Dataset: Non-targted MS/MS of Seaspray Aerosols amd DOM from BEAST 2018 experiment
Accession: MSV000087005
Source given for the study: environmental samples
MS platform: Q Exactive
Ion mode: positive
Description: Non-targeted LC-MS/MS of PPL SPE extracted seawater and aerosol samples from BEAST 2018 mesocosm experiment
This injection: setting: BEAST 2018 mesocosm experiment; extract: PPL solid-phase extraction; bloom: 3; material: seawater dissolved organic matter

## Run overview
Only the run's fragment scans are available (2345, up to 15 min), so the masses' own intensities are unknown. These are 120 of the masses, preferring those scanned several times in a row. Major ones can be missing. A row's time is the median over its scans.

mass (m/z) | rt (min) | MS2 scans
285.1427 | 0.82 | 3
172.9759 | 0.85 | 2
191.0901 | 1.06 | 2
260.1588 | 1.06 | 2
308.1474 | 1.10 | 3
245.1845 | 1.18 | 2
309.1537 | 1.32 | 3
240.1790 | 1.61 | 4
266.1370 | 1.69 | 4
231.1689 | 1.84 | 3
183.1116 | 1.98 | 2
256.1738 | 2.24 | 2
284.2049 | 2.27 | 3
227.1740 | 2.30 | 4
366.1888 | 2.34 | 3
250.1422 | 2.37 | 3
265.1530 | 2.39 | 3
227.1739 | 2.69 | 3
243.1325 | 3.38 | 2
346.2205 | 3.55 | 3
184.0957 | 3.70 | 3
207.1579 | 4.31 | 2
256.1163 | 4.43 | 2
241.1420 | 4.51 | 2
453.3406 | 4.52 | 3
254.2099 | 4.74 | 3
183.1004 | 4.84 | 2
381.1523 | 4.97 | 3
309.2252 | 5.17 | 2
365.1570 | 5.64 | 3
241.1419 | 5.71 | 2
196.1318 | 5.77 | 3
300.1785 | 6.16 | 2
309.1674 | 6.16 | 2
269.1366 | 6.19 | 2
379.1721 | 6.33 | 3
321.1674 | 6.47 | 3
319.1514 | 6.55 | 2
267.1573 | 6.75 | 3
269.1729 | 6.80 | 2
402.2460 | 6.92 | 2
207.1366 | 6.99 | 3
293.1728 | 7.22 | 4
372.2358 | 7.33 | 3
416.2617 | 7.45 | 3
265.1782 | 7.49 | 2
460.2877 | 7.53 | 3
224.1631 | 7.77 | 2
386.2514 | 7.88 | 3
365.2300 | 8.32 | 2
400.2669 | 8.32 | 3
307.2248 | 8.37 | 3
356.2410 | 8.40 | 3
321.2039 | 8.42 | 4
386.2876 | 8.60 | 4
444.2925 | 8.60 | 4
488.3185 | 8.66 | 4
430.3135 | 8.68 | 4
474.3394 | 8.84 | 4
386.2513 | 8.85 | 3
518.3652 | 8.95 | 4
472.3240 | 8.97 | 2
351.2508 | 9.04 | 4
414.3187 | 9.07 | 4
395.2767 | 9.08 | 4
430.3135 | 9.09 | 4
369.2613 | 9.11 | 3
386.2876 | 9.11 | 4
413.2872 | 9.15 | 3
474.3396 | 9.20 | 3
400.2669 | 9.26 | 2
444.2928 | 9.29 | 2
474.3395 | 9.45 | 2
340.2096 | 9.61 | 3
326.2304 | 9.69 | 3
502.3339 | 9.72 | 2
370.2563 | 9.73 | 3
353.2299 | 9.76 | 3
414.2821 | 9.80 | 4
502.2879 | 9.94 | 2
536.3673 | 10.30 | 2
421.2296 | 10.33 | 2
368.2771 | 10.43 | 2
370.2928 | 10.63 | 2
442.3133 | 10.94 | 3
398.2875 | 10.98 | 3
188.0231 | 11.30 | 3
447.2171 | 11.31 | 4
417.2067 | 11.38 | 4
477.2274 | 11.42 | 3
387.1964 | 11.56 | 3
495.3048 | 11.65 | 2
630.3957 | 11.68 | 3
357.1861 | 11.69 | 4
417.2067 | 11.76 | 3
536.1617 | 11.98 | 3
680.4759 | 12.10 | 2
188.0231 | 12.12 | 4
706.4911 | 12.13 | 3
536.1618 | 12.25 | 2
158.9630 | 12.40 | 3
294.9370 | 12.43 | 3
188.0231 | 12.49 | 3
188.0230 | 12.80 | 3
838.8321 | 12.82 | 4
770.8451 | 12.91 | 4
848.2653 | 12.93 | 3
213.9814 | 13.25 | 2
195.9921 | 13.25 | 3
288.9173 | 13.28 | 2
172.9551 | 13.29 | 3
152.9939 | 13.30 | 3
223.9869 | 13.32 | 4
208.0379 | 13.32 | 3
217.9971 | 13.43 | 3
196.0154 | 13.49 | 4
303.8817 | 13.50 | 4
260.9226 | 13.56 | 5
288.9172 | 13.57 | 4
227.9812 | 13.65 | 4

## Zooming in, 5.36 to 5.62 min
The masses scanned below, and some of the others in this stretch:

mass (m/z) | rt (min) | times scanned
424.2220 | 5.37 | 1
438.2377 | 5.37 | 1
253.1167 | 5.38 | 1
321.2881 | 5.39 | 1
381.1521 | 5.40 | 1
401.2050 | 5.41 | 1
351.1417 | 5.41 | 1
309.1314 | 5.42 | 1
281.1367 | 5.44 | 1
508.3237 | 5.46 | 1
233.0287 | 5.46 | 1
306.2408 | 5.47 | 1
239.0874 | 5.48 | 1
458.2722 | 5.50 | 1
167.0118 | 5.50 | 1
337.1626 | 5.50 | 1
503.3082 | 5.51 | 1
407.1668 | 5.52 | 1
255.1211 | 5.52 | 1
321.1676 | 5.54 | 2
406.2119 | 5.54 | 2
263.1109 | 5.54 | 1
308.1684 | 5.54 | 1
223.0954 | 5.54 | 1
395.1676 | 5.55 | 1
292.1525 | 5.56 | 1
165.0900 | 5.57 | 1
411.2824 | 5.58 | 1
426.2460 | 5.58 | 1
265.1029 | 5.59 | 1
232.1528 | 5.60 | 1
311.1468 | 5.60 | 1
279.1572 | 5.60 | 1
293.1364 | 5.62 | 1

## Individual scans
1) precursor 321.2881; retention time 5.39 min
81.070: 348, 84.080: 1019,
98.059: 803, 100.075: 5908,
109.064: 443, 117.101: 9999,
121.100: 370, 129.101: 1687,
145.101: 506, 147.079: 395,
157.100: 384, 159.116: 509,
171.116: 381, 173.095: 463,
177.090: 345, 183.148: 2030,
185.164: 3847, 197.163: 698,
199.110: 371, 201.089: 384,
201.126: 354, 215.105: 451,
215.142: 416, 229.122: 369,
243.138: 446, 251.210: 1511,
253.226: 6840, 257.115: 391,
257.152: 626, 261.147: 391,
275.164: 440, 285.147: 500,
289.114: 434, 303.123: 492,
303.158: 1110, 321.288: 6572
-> Ion formula probably C20H37N2O+. A better scan would help confirm this. (p = 0.82)

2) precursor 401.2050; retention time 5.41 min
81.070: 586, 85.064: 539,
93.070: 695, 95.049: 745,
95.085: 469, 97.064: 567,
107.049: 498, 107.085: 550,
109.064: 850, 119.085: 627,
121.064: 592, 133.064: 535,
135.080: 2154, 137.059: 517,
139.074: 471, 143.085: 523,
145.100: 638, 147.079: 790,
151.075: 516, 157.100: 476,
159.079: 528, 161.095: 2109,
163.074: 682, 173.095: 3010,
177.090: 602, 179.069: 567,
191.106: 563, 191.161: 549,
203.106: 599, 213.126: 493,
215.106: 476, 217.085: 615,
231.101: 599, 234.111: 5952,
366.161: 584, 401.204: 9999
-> Ion formula probably C22H29N2O5+. (p = 0.61)

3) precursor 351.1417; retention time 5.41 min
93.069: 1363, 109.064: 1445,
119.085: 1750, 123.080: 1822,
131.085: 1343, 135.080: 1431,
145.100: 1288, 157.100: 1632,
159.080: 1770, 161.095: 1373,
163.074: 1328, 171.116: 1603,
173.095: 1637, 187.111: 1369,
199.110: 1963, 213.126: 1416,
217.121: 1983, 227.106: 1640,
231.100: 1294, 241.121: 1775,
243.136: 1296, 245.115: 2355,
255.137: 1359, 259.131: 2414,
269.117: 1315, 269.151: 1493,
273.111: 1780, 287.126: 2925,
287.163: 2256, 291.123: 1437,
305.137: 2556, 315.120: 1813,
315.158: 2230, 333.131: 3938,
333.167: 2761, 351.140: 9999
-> Likely formula C18H22O7 ([M+H]+, ion C18H23O7+). (p = 0.84).
Ranked candidates for C18H22O7 [M+H]+: CC1C(=O)OC2CC34C5CC(C(C)(C)C)C3C(=O)OC4(C(=O)O5)C21O, p=7%; CCc1oc(=O)cc2c1CC1OC(=O)C3(C)C(O)C(O)C(O)C2(C)C13, p=5%; none of these, p=88%

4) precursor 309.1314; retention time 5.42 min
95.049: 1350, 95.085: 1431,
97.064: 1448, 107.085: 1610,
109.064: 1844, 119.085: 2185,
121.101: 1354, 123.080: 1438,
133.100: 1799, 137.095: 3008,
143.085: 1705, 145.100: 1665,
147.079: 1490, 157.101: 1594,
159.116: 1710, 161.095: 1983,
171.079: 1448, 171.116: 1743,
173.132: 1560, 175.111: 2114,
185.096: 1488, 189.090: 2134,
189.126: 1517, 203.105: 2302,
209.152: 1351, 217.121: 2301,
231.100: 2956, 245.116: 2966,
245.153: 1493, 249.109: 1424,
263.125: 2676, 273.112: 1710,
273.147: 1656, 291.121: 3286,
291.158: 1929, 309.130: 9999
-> Assigned ions: 291.121 C16H19O5+, 137.095 C9H13O+. Ion formula probably C16H21O6+. (p = 0.82)

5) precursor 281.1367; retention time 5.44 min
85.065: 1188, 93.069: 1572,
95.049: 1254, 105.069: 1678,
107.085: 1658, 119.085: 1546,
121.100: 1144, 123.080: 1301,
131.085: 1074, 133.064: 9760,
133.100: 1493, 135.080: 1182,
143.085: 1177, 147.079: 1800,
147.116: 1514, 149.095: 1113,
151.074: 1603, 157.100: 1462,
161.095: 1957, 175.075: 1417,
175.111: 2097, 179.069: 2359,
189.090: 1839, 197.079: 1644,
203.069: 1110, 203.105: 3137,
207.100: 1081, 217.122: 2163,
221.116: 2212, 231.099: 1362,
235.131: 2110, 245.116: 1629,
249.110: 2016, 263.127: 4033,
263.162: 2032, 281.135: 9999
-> Likely formula C15H20O5 ([M+H]+, ion C15H21O5+). (p = 0.84)

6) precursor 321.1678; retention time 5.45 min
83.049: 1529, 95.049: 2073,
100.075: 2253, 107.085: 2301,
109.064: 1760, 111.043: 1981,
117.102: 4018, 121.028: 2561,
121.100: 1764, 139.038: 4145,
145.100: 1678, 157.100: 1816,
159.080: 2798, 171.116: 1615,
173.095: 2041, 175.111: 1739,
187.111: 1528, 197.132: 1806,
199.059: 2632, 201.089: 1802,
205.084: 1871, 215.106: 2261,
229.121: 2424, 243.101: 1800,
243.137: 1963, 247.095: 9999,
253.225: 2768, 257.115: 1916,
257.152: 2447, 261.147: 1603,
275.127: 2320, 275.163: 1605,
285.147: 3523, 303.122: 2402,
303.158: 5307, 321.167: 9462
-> Fragments: 303.158 C18H23O4+, 285.147 C18H21O3+, 247.095 C14H15O4+, 199.059 C9H11O5+, 159.080 C11H11O+, 139.038 C7H7O3+. Likely formula C18H24O5 ([M+H]+, ion C18H25O5+). (p = 0.80)

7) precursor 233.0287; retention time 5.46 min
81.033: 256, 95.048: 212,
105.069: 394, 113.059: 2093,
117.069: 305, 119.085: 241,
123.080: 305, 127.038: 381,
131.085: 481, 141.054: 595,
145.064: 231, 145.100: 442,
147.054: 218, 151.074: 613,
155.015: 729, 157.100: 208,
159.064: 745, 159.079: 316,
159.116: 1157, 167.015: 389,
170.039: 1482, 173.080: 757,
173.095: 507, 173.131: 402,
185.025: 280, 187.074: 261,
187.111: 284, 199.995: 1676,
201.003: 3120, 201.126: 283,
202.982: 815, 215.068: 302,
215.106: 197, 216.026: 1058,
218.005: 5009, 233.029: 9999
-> Assigned product ions: 202.982 C7H7O3S2+, 201.003 C8H9O2S2+, 155.015 C7H7O2S+, 151.074 C9H11O2+, 141.054 C7H9O3+, 113.059 C6H9O2+. Likely formula C9H12O3S2 ([M+H]+, ion C9H13O3S2+). (p = 0.90)

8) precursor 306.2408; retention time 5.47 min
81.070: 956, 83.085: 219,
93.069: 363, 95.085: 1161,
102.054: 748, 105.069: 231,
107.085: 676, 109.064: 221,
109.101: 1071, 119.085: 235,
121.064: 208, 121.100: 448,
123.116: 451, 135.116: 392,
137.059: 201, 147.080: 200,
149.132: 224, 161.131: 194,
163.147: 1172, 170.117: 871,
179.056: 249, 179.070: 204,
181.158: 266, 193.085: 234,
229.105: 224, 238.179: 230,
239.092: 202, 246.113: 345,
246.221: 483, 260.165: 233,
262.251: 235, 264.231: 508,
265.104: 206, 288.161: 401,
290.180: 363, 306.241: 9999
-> Assigned product ions: 163.147 C12H19+, 95.085 C7H11+. Composition C19H32NO2+; not identified further. (p = 0.99)

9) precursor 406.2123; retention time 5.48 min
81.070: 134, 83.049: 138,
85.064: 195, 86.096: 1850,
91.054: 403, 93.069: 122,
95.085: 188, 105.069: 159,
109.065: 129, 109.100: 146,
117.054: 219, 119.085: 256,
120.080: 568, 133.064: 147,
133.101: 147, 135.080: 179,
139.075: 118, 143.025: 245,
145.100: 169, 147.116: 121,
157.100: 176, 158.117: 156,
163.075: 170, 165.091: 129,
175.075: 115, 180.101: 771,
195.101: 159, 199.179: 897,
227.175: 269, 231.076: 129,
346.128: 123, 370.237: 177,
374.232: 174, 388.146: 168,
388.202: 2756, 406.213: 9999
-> Likely formula C23H32ClNO3 ([M+H]+, ion C23H33ClNO3+). (p = 0.79).
Ranked candidates for C23H32ClNO3 [M+H]+: halichlorine, CC1C=CC(O)C=C(Cl)CCOC(=O)C2=CCC3CCCC4(CCCC14)N3C2, p=15%; none of these, p=85%

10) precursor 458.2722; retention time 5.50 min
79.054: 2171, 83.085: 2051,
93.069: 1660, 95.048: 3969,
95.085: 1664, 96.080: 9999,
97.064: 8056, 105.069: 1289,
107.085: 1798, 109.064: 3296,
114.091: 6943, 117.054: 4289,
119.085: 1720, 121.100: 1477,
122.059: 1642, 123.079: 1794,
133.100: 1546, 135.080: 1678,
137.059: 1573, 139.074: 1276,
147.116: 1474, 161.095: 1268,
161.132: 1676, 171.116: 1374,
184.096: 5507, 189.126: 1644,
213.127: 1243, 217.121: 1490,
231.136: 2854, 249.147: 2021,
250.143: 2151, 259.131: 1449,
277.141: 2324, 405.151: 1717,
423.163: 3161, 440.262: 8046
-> Composition C23H40NO8+; not identified further. (p = 0.99)

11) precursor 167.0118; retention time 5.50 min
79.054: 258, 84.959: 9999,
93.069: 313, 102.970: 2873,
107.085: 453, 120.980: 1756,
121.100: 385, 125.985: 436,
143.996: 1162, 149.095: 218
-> Reads as inorganic or metal-containing ion. (p = 0.80)

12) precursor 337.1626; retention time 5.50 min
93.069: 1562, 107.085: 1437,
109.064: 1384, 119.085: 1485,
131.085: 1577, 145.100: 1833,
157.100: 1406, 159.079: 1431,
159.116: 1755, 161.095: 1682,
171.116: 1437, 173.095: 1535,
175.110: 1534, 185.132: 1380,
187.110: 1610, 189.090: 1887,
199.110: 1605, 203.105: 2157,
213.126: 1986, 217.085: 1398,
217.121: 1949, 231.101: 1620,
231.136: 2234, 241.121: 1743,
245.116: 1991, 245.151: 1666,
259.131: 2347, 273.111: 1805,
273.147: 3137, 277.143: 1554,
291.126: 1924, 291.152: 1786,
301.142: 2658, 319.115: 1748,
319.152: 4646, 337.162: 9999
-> Assigned ions: 319.152 C18H23O5+, 301.142 C18H21O4+, 273.147 C17H21O3+, 259.131 C16H19O3+, 231.136 C15H19O2+, 203.105 C13H15O2+. Likely formula C18H24O6 ([M+H]+, ion C18H25O6+). (p = 0.94)

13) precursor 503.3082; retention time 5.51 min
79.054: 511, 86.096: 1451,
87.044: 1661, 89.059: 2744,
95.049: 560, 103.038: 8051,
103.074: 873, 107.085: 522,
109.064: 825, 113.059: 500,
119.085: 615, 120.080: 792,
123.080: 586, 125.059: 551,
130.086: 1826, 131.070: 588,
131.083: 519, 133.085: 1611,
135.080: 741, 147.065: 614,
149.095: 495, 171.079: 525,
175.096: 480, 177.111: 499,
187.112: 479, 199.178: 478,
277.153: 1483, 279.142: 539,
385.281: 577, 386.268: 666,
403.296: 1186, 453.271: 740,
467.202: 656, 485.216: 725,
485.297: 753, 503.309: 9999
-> Fragment formulas: 277.153 C15H21N2O3+, 130.086 C6H12NO2+, 103.074 C5H11O2+, 103.038 C4H7O3+, 87.044 C4H7O2+, 86.096 C5H12N+. Ion formula probably C28H43N2O6+. (p = 0.90)

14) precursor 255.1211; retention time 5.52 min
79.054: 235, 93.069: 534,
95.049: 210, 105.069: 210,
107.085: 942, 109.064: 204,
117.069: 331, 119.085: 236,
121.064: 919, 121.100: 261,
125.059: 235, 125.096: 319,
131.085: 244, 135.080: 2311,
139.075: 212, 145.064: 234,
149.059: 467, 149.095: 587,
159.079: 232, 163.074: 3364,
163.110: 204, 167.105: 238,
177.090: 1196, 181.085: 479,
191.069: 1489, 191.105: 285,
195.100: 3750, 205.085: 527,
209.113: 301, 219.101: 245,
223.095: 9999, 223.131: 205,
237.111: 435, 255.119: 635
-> Likely formula C13H18O5 ([M+H]+, ion C13H19O5+). (p = 0.89)

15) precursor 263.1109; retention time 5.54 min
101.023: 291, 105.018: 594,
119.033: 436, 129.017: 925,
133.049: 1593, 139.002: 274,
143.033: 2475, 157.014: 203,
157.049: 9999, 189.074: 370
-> Assigned product ions: 157.049 C7H9O4+, 143.033 C6H7O4+. Likely formula C11H18O7 ([M+H]+, ion C11H19O7+). (p = 1.00) Likely class: Carboxylic acids and derivatives.

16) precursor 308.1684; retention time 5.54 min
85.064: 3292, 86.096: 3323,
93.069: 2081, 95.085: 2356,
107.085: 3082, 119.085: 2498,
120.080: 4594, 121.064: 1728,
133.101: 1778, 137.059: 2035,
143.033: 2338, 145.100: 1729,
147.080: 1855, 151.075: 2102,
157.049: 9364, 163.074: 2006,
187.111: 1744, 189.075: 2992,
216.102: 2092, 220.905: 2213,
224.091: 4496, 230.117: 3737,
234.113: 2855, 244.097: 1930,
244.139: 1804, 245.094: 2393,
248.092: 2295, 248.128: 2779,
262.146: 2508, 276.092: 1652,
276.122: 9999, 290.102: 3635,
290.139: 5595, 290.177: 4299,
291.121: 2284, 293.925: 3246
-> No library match. No confident formula. Fragments with one fitting formula: 120.080 C8H10N+, 119.085 C9H11+, 107.085 C8H11+, 86.096 C5H12N+, 85.064 C5H9O+. Commonly read as 120.080 (phenylalanine immonium), 86.096 (leucine or isoleucine immonium), though other structures fit.

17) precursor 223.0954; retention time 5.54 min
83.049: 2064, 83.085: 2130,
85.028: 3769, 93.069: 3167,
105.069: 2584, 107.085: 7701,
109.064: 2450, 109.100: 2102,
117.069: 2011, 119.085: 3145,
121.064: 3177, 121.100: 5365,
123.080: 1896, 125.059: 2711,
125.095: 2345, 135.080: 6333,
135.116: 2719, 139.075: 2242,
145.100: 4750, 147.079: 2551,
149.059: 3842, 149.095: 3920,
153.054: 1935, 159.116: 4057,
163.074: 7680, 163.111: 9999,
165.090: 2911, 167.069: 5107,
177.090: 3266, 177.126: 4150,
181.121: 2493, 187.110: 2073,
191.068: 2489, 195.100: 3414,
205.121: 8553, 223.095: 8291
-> Composition C12H15O4+; not identified further. (p = 1.00)

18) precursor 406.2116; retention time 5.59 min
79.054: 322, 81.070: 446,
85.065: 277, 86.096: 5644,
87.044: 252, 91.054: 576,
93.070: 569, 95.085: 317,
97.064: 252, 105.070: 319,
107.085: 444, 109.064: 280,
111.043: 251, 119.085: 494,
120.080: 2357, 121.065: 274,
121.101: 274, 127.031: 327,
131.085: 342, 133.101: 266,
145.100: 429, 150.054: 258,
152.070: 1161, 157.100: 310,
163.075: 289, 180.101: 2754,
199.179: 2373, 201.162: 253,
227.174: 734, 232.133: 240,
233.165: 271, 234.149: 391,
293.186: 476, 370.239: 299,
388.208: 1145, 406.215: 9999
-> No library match. No confident formula. Fragments with one fitting formula: 152.070 C8H10NO2+, 120.080 C8H10N+, 93.070 C7H9+, 91.054 C7H7+, 86.096 C5H12N+. Commonly read as 120.080 (phenylalanine immonium), 86.096 (leucine or isoleucine immonium), though other structures fit.

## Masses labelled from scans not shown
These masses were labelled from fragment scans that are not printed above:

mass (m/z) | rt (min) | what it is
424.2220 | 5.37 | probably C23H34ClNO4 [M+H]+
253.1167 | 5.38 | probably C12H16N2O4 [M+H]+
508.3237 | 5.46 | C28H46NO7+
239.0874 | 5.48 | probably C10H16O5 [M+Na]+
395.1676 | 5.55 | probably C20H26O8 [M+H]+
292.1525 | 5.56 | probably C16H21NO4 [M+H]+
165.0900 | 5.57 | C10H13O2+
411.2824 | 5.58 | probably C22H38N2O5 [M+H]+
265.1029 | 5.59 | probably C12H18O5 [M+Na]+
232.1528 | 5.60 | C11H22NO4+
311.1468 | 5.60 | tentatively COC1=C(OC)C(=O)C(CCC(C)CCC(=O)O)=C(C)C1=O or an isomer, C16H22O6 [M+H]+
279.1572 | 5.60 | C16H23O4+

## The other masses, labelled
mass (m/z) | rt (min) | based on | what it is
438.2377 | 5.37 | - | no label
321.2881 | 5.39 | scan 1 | tentatively C20H37N2O+
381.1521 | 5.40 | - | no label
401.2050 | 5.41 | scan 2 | tentatively C22H29N2O5+
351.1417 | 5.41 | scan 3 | probably C18H22O7 [M+H]+
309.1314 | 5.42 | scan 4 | tentatively C16H21O6+
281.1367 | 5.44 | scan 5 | probably C15H20O5 [M+H]+
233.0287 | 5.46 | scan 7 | probably C9H12O3S2 [M+H]+
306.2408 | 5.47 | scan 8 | C19H32NO2+
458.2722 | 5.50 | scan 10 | C23H40NO8+
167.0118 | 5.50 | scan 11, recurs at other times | probably an inorganic or metal-containing ion (perhaps background, or a peak's tail)
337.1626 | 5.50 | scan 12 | probably C18H24O6 [M+H]+
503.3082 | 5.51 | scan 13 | tentatively C28H43N2O6+
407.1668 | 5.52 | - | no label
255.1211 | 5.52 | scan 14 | probably C13H18O5 [M+H]+
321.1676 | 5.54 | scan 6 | probably C18H24O5 [M+H]+
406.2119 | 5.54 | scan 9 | probably C23H32ClNO3 [M+H]+
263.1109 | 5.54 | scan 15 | probably C11H18O7 [M+H]+
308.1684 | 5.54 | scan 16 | no label
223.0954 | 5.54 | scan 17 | C12H15O4+
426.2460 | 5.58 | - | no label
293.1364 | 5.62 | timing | probably [M+H-H2O]+ of the molecule that gives 311.1468 (tentatively COC1=C(OC)C(=O)C(CCC(C)CCC(=O)O)=C(C)C1=O or an isomer)

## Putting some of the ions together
- At 5.60 min, 2 masses probably come from one molecule, tentatively COC1=C(OC)C(=O)C(CCC(C)CCC(=O)O)=C(C)C1=O or an isomer (C16H22O6): 311.1468 [M+H]+ and 293.1364 [M+H-H2O]+.